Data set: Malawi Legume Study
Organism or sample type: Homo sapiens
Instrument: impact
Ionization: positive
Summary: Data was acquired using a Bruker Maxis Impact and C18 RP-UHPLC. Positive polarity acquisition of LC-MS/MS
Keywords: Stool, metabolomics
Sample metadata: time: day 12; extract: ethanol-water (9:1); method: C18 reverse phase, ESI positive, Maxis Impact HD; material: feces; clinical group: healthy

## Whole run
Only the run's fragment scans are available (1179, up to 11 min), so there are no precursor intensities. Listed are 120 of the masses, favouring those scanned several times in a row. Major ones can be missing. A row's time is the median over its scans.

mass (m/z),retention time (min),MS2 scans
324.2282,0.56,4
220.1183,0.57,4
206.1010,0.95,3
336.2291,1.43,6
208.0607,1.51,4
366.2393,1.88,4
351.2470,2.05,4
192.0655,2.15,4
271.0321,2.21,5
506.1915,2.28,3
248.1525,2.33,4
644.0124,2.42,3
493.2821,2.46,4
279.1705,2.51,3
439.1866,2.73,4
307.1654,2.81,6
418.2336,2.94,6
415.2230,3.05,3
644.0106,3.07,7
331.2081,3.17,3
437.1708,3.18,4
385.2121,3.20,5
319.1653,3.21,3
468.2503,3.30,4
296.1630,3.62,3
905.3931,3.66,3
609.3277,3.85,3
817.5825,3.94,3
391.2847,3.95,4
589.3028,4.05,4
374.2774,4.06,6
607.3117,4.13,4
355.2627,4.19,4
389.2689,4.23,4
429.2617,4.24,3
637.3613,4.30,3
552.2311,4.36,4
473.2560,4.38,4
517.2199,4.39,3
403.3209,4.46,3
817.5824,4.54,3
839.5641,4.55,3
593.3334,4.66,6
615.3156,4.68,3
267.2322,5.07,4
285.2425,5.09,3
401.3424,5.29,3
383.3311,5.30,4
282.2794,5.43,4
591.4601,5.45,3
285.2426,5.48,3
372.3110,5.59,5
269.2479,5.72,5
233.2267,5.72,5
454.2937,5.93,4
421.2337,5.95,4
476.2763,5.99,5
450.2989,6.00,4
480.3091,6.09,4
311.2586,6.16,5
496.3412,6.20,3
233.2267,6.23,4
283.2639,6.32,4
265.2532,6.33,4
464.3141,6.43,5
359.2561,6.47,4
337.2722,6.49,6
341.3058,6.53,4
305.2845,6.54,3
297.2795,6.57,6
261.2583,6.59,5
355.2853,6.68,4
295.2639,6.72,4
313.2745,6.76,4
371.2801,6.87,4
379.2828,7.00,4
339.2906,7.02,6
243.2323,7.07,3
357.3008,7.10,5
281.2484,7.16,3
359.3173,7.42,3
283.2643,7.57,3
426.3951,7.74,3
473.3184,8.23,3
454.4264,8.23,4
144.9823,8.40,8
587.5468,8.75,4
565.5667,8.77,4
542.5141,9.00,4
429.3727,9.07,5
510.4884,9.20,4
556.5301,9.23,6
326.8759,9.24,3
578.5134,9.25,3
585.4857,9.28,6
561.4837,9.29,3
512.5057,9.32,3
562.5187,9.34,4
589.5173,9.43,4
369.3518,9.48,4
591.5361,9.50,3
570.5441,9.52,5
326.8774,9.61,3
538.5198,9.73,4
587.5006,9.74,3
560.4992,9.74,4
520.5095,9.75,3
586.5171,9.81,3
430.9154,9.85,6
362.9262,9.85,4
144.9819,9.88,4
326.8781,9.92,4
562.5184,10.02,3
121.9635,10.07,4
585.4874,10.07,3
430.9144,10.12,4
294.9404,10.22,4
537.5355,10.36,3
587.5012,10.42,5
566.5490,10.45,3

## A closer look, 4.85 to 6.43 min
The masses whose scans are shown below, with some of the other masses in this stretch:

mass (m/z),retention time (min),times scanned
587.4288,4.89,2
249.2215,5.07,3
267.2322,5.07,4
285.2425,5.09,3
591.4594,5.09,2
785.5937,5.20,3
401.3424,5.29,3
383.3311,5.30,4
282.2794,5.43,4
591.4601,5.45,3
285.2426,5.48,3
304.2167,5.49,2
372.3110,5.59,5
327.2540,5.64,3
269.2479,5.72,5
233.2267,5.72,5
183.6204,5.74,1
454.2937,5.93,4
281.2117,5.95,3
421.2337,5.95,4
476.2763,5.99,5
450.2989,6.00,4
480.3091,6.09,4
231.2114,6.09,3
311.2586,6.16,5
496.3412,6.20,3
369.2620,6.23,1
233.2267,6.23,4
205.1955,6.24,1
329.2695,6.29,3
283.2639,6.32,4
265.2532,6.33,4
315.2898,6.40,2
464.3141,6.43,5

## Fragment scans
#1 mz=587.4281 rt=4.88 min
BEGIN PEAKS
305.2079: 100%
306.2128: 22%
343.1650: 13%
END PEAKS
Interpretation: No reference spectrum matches. Formula candidates: C31H59N2O8+ 0.09.

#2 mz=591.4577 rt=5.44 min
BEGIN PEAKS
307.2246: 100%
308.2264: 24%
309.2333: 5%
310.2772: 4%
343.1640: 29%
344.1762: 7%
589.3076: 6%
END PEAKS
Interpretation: Best ion formula, uncertain: C34H64NaO6+. A better scan would help confirm this. Estimated probability 0.69.

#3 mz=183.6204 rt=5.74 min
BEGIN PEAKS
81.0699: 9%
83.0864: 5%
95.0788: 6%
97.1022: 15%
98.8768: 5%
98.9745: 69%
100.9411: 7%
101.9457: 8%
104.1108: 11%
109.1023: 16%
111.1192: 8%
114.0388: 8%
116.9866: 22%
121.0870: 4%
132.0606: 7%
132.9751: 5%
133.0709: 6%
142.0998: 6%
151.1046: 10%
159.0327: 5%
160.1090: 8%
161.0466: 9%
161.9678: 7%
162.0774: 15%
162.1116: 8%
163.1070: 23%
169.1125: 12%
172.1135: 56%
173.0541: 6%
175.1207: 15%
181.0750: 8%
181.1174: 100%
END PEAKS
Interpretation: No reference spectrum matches. No formula scored well.

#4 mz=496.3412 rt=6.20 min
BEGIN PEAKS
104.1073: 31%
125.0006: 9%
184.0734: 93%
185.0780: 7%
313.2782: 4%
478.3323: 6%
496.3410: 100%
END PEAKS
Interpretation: lysophosphatidylcholine; LPC 16:0; C24H50NO7P; [M+H]+. The spectrum gives chain length, not branching or attachment site.
Fragment ions:
- 496.3410 C24H51NO7P+ precursor
- 478.3323 C24H49NO6P+
- 184.0734 C5H15NO4P+
- 125.0006 C2H6O4P+
- 104.1073 C5H14NO+

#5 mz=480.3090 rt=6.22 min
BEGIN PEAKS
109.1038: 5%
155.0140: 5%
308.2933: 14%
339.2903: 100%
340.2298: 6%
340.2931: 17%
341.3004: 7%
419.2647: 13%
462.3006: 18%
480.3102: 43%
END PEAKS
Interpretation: LPE 18:1, C23H46NO7P, [M+H]+; lysophosphatidylethanolamine by its class-specific fragments. Double-bond position and branching are not determined.
Fragment ions:
- 480.3102 C23H47NO7P+ precursor
- 462.3006 C23H45NO6P+
- 339.2903 C21H39O3+
- 308.2933 C20H38NO+

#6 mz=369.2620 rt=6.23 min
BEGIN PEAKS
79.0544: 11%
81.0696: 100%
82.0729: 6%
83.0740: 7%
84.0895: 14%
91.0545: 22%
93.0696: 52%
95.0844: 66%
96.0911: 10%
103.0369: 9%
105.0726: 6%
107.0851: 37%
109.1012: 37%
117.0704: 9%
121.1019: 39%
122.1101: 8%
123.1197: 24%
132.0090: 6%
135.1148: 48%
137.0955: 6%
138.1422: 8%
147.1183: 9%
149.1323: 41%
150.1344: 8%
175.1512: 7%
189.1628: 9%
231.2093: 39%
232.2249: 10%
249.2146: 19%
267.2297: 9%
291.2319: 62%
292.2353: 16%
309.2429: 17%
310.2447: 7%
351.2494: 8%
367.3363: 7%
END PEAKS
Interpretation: Ion C21H37O5+, likely [M+H]+ of C21H36O5; structure open. A better scan would help confirm this. Estimated probability 0.71.
Structure candidates for C21H36O5 [M+H]+, most likely first:
- 1,4r-diacetoxy-2r-hydroxy-n-heptadec-16-yne, C#CCCCCCCCCCCCC(CC(O)COC(C)=O)OC(C)=O: 0.11
- none of these: 0.89
Fragment ions:
- 309.2429 C19H33O3+
- 291.2319 C19H31O2+
- 231.2093 C17H27+
- 189.1628 C14H21+
- 149.1323 C11H17+
- 137.0955 C9H13O+
- 121.1019 C9H13+
- 117.0704 C9H9+
- 109.1012 C8H13+
- 107.0851 C8H11+
- 95.0844 C7H11+
- 93.0696 C7H9+
- 91.0545 C7H7+
- 81.0696 C6H9+
- 79.0544 C6H7+

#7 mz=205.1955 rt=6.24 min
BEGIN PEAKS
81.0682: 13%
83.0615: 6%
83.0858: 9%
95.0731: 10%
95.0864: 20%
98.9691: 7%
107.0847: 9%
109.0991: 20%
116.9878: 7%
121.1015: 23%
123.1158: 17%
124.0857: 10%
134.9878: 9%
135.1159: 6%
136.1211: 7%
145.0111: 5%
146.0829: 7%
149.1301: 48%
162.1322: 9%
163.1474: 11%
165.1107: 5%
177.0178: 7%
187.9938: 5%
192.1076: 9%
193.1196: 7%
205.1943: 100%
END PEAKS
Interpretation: Ion formula C15H25+; adduct and structure open.

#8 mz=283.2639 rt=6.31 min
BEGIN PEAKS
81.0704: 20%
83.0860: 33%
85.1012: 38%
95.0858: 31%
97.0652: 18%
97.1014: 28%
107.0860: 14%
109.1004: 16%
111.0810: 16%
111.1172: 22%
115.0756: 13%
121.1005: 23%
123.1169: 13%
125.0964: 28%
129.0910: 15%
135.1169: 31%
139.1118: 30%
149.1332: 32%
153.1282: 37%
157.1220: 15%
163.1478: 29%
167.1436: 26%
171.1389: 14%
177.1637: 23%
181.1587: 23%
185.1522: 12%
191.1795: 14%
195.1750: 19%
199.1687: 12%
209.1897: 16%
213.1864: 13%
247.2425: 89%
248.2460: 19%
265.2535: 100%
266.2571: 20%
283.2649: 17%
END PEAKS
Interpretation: Ion formula C18H35O2+; adduct and structure open. Estimated probability 1.00.
Fragment ions:
- 283.2649 C18H35O2+ precursor
- 265.2535 C18H33O+
- 247.2425 C18H31+
- 213.1864 C13H25O2+
- 209.1897 C14H25O+
- 199.1687 C12H23O2+
- 195.1750 C13H23O+
- 185.1522 C11H21O2+
- 181.1587 C12H21O+
- 171.1389 C10H19O2+
- 167.1436 C11H19O+
- 157.1220 C9H17O2+
- 153.1282 C10H17O+
- 149.1332 C11H17+
- 139.1118 C9H15O+
- 135.1169 C10H15+
- 129.0910 C7H13O2+
- 125.0964 C8H13O+
- 123.1169 C9H15+
- 121.1005 C9H13+
- 115.0756 C6H11O2+
- 111.1172 C8H15+
- 111.0810 C7H11O+
- 109.1004 C8H13+
- 107.0860 C8H11+
- 97.1014 C7H13+
- 97.0652 C6H9O+
- 95.0858 C7H11+
- 85.1012 C6H13+
- 83.0860 C6H11+
- 81.0704 C6H9+

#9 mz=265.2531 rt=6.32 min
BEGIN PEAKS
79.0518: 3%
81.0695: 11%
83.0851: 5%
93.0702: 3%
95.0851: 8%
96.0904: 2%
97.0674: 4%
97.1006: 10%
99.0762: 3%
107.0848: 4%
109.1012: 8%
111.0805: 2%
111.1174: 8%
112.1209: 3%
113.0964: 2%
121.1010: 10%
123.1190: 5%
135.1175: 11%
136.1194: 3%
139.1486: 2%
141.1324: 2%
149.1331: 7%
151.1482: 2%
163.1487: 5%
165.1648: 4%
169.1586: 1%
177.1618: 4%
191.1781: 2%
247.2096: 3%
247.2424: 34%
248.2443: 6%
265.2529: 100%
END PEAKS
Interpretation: Ion formula C18H33O+; adduct and structure open. Estimated probability 1.00.
Fragment ions:
- 265.2529 C18H33O+ precursor
- 247.2424 C18H31+
- 191.1781 C14H23+
- 169.1586 C11H21O+
- 165.1648 C12H21+
- 163.1487 C12H19+
- 151.1482 C11H19+
- 149.1331 C11H17+
- 139.1486 C10H19+
- 135.1175 C10H15+
- 121.1010 C9H13+
- 113.0964 C7H13O+
- 111.1174 C8H15+
- 111.0805 C7H11O+
- 109.1012 C8H13+
- 107.0848 C8H11+
- 97.1006 C7H13+
- 95.0851 C7H11+
- 93.0702 C7H9+
- 83.0851 C6H11+
- 81.0695 C6H9+

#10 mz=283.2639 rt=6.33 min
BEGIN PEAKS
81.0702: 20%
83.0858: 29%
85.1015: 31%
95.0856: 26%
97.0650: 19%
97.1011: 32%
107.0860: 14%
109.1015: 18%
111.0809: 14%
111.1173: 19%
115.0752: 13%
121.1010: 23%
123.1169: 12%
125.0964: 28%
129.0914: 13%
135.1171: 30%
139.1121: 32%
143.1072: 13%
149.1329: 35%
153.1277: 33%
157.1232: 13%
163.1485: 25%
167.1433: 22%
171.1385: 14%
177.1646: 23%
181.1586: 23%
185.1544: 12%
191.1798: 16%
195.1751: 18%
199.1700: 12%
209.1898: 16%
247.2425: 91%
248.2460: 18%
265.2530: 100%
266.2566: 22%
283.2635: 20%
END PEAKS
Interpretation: Ion formula C18H35O2+; adduct and structure open. Estimated probability 1.00.
Fragment ions:
- 283.2635 C18H35O2+ precursor
- 265.2530 C18H33O+
- 247.2425 C18H31+
- 209.1898 C14H25O+
- 199.1700 C12H23O2+
- 195.1751 C13H23O+
- 185.1544 C11H21O2+
- 181.1586 C12H21O+
- 171.1385 C10H19O2+
- 167.1433 C11H19O+
- 157.1232 C9H17O2+
- 153.1277 C10H17O+
- 149.1329 C11H17+
- 143.1072 C8H15O2+
- 139.1121 C9H15O+
- 135.1171 C10H15+
- 129.0914 C7H13O2+
- 125.0964 C8H13O+
- 123.1169 C9H15+
- 121.1010 C9H13+
- 115.0752 C6H11O2+
- 111.1173 C8H15+
- 111.0809 C7H11O+
- 109.1015 C8H13+
- 107.0860 C8H11+
- 97.1011 C7H13+
- 97.0650 C6H9O+
- 95.0856 C7H11+
- 85.1015 C6H13+
- 83.0858 C6H11+
- 81.0702 C6H9+

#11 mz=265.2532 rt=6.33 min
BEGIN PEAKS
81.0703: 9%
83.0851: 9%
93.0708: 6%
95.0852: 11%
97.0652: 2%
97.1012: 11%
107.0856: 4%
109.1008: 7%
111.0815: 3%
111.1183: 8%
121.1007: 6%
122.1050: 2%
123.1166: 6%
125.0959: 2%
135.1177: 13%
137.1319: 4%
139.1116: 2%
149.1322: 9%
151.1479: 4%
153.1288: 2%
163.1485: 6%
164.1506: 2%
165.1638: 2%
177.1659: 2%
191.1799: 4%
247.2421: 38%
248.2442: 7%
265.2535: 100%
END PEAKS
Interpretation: Ion formula C18H33O+; adduct and structure open. Estimated probability 1.00.
Fragment ions:
- 265.2535 C18H33O+ precursor
- 247.2421 C18H31+
- 191.1799 C14H23+
- 165.1638 C12H21+
- 163.1485 C12H19+
- 151.1479 C11H19+
- 149.1322 C11H17+
- 139.1116 C9H15O+
- 137.1319 C10H17+
- 135.1177 C10H15+
- 125.0959 C8H13O+
- 123.1166 C9H15+
- 121.1007 C9H13+
- 111.0815 C7H11O+
- 109.1008 C8H13+
- 107.0856 C8H11+
- 97.1012 C7H13+
- 97.0652 C6H9O+
- 95.0852 C7H11+
- 93.0708 C7H9+
- 83.0851 C6H11+
- 81.0703 C6H9+

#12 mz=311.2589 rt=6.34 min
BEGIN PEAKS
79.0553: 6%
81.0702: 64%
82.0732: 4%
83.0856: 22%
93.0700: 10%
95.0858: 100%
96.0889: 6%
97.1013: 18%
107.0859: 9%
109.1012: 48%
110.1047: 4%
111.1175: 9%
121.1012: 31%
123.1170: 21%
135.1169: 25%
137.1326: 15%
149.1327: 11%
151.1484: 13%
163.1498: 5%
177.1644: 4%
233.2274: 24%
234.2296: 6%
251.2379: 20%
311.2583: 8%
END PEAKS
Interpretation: Ion formula C19H35O3+; adduct and structure open. Estimated probability 1.00.
Fragment ions:
- 311.2583 C19H35O3+ precursor
- 251.2379 C17H31O+
- 233.2274 C17H29+
- 177.1644 C13H21+
- 151.1484 C11H19+
- 149.1327 C11H17+
- 137.1326 C10H17+
- 135.1169 C10H15+
- 123.1170 C9H15+
- 121.1012 C9H13+
- 111.1175 C8H15+
- 109.1012 C8H13+
- 107.0859 C8H11+
- 97.1013 C7H13+
- 95.0858 C7H11+
- 93.0700 C7H9+
- 83.0856 C6H11+
- 81.0702 C6H9+
- 79.0553 C6H7+

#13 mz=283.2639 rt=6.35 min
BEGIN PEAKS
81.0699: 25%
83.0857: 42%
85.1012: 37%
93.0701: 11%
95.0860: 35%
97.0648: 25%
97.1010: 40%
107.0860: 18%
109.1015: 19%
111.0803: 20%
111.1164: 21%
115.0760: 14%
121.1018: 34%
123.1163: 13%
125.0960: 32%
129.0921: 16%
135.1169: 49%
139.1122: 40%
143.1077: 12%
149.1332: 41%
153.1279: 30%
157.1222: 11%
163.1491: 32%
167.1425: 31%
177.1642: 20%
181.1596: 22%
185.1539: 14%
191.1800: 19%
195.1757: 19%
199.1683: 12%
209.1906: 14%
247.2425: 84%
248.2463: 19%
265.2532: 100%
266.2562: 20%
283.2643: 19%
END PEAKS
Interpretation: Ion formula C18H35O2+; adduct and structure open. Estimated probability 1.00.
Fragment ions:
- 283.2643 C18H35O2+ precursor
- 265.2532 C18H33O+
- 247.2425 C18H31+
- 209.1906 C14H25O+
- 199.1683 C12H23O2+
- 195.1757 C13H23O+
- 185.1539 C11H21O2+
- 181.1596 C12H21O+
- 167.1425 C11H19O+
- 157.1222 C9H17O2+
- 153.1279 C10H17O+
- 149.1332 C11H17+
- 143.1077 C8H15O2+
- 139.1122 C9H15O+
- 135.1169 C10H15+
- 129.0921 C7H13O2+
- 125.0960 C8H13O+
- 123.1163 C9H15+
- 121.1018 C9H13+
- 115.0760 C6H11O2+
- 111.1164 C8H15+
- 111.0803 C7H11O+
- 109.1015 C8H13+
- 107.0860 C8H11+
- 97.1010 C7H13+
- 97.0648 C6H9O+
- 95.0860 C7H11+
- 93.0701 C7H9+
- 85.1012 C6H13+
- 83.0857 C6H11+
- 81.0699 C6H9+

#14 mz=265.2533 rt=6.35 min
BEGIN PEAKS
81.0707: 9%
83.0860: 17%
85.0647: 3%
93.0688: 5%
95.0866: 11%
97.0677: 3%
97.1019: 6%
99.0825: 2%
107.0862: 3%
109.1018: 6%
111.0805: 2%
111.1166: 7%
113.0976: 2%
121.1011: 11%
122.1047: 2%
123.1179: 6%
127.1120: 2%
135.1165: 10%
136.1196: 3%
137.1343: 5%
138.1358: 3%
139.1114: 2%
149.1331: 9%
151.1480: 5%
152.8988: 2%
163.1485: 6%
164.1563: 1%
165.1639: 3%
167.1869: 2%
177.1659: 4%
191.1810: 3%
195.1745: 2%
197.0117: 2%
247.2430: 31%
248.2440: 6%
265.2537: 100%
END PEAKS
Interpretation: Ion formula C18H33O+; adduct and structure open. Estimated probability 1.00. Likely class: Fatty Acyls.
Fragment ions:
- 265.2537 C18H33O+ precursor
- 247.2430 C18H31+
- 195.1745 C13H23O+
- 191.1810 C14H23+
- 165.1639 C12H21+
- 163.1485 C12H19+
- 151.1480 C11H19+
- 149.1331 C11H17+
- 139.1114 C9H15O+
- 135.1165 C10H15+
- 127.1120 C8H15O+
- 123.1179 C9H15+
- 121.1011 C9H13+
- 111.1166 C8H15+
- 111.0805 C7H11O+
- 109.1018 C8H13+
- 107.0862 C8H11+
- 97.1019 C7H13+
- 95.0866 C7H11+
- 93.0688 C7H9+
- 85.0647 C5H9O+
- 83.0860 C6H11+
- 81.0707 C6H9+

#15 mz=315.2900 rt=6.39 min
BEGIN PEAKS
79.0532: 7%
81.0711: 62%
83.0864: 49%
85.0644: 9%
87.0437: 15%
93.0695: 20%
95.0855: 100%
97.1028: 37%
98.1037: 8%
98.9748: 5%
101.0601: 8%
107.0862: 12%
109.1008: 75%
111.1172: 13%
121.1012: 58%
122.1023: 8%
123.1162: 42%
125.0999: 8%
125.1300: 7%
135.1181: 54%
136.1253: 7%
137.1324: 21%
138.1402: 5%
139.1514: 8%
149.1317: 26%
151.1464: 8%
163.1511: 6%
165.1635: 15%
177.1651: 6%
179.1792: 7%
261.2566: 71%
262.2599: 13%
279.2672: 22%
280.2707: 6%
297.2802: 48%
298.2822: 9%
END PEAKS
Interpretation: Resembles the [M+H]+ spectrum of Lactobacillic acid (CCCCCCC1CC1CCCCCCCCCC(=O)O, m/z 297.2788); the precursor differs by +H2O. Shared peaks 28, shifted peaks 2. Ion formula C19H39O3+. Most simply water added: a hydrated form, or a less dehydrated ion of the same compound, position undetermined. The scaffold is a hypothesis.
Fragment ions:
- 297.2802 C19H37O2+
- 279.2672 C19H35O+
- 261.2566 C19H33+
- 165.1635 C12H21+
- 149.1317 C11H17+
- 137.1324 C10H17+
- 135.1181 C10H15+
- 123.1162 C9H15+
- 121.1012 C9H13+
- 111.1172 C8H15+
- 109.1008 C8H13+
- 107.0862 C8H11+
- 95.0855 C7H11+
- 93.0695 C7H9+
- 85.0644 C5H9O+
- 83.0864 C6H11+
- 81.0711 C6H9+
- 79.0532 C6H7+

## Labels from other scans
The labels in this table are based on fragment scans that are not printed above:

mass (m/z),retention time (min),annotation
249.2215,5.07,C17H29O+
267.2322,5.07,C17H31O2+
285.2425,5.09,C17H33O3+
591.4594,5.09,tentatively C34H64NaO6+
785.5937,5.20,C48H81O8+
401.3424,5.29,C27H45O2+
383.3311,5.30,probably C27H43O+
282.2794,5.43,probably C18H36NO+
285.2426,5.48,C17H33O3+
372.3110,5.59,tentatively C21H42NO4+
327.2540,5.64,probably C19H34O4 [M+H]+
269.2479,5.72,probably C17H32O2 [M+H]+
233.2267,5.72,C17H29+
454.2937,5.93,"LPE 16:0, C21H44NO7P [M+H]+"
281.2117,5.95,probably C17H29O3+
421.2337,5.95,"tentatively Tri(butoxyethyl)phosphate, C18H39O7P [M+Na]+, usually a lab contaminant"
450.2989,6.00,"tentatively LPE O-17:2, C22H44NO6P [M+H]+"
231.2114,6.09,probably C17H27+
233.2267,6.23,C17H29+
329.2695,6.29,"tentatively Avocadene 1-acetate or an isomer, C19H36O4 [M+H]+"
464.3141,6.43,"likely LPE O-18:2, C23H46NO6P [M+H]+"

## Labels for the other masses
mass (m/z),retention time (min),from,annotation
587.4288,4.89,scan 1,no label
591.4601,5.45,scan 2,tentatively C34H64NaO6+
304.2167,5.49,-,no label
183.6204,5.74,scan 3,no label
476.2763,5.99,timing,probably [M+Na]+ of the molecule that gives 454.2937 (LPE 16:0)
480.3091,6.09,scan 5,"LPE 18:1, C23H46NO7P [M+H]+"
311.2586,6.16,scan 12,C19H35O3+
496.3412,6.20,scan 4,"LPC 16:0, C24H50NO7P [M+H]+"
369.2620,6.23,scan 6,probably C21H36O5 [M+H]+
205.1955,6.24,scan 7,probably C15H25+
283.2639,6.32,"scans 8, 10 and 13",C18H35O2+
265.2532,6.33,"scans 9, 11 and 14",C18H33O+
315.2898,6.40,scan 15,C19H39O3+

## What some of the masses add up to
- At 5.93 min, 2 masses probably come from one molecule, LPE 16:0 (C21H44NO7P): 454.2937 [M+H]+ and 476.2763 [M+Na]+.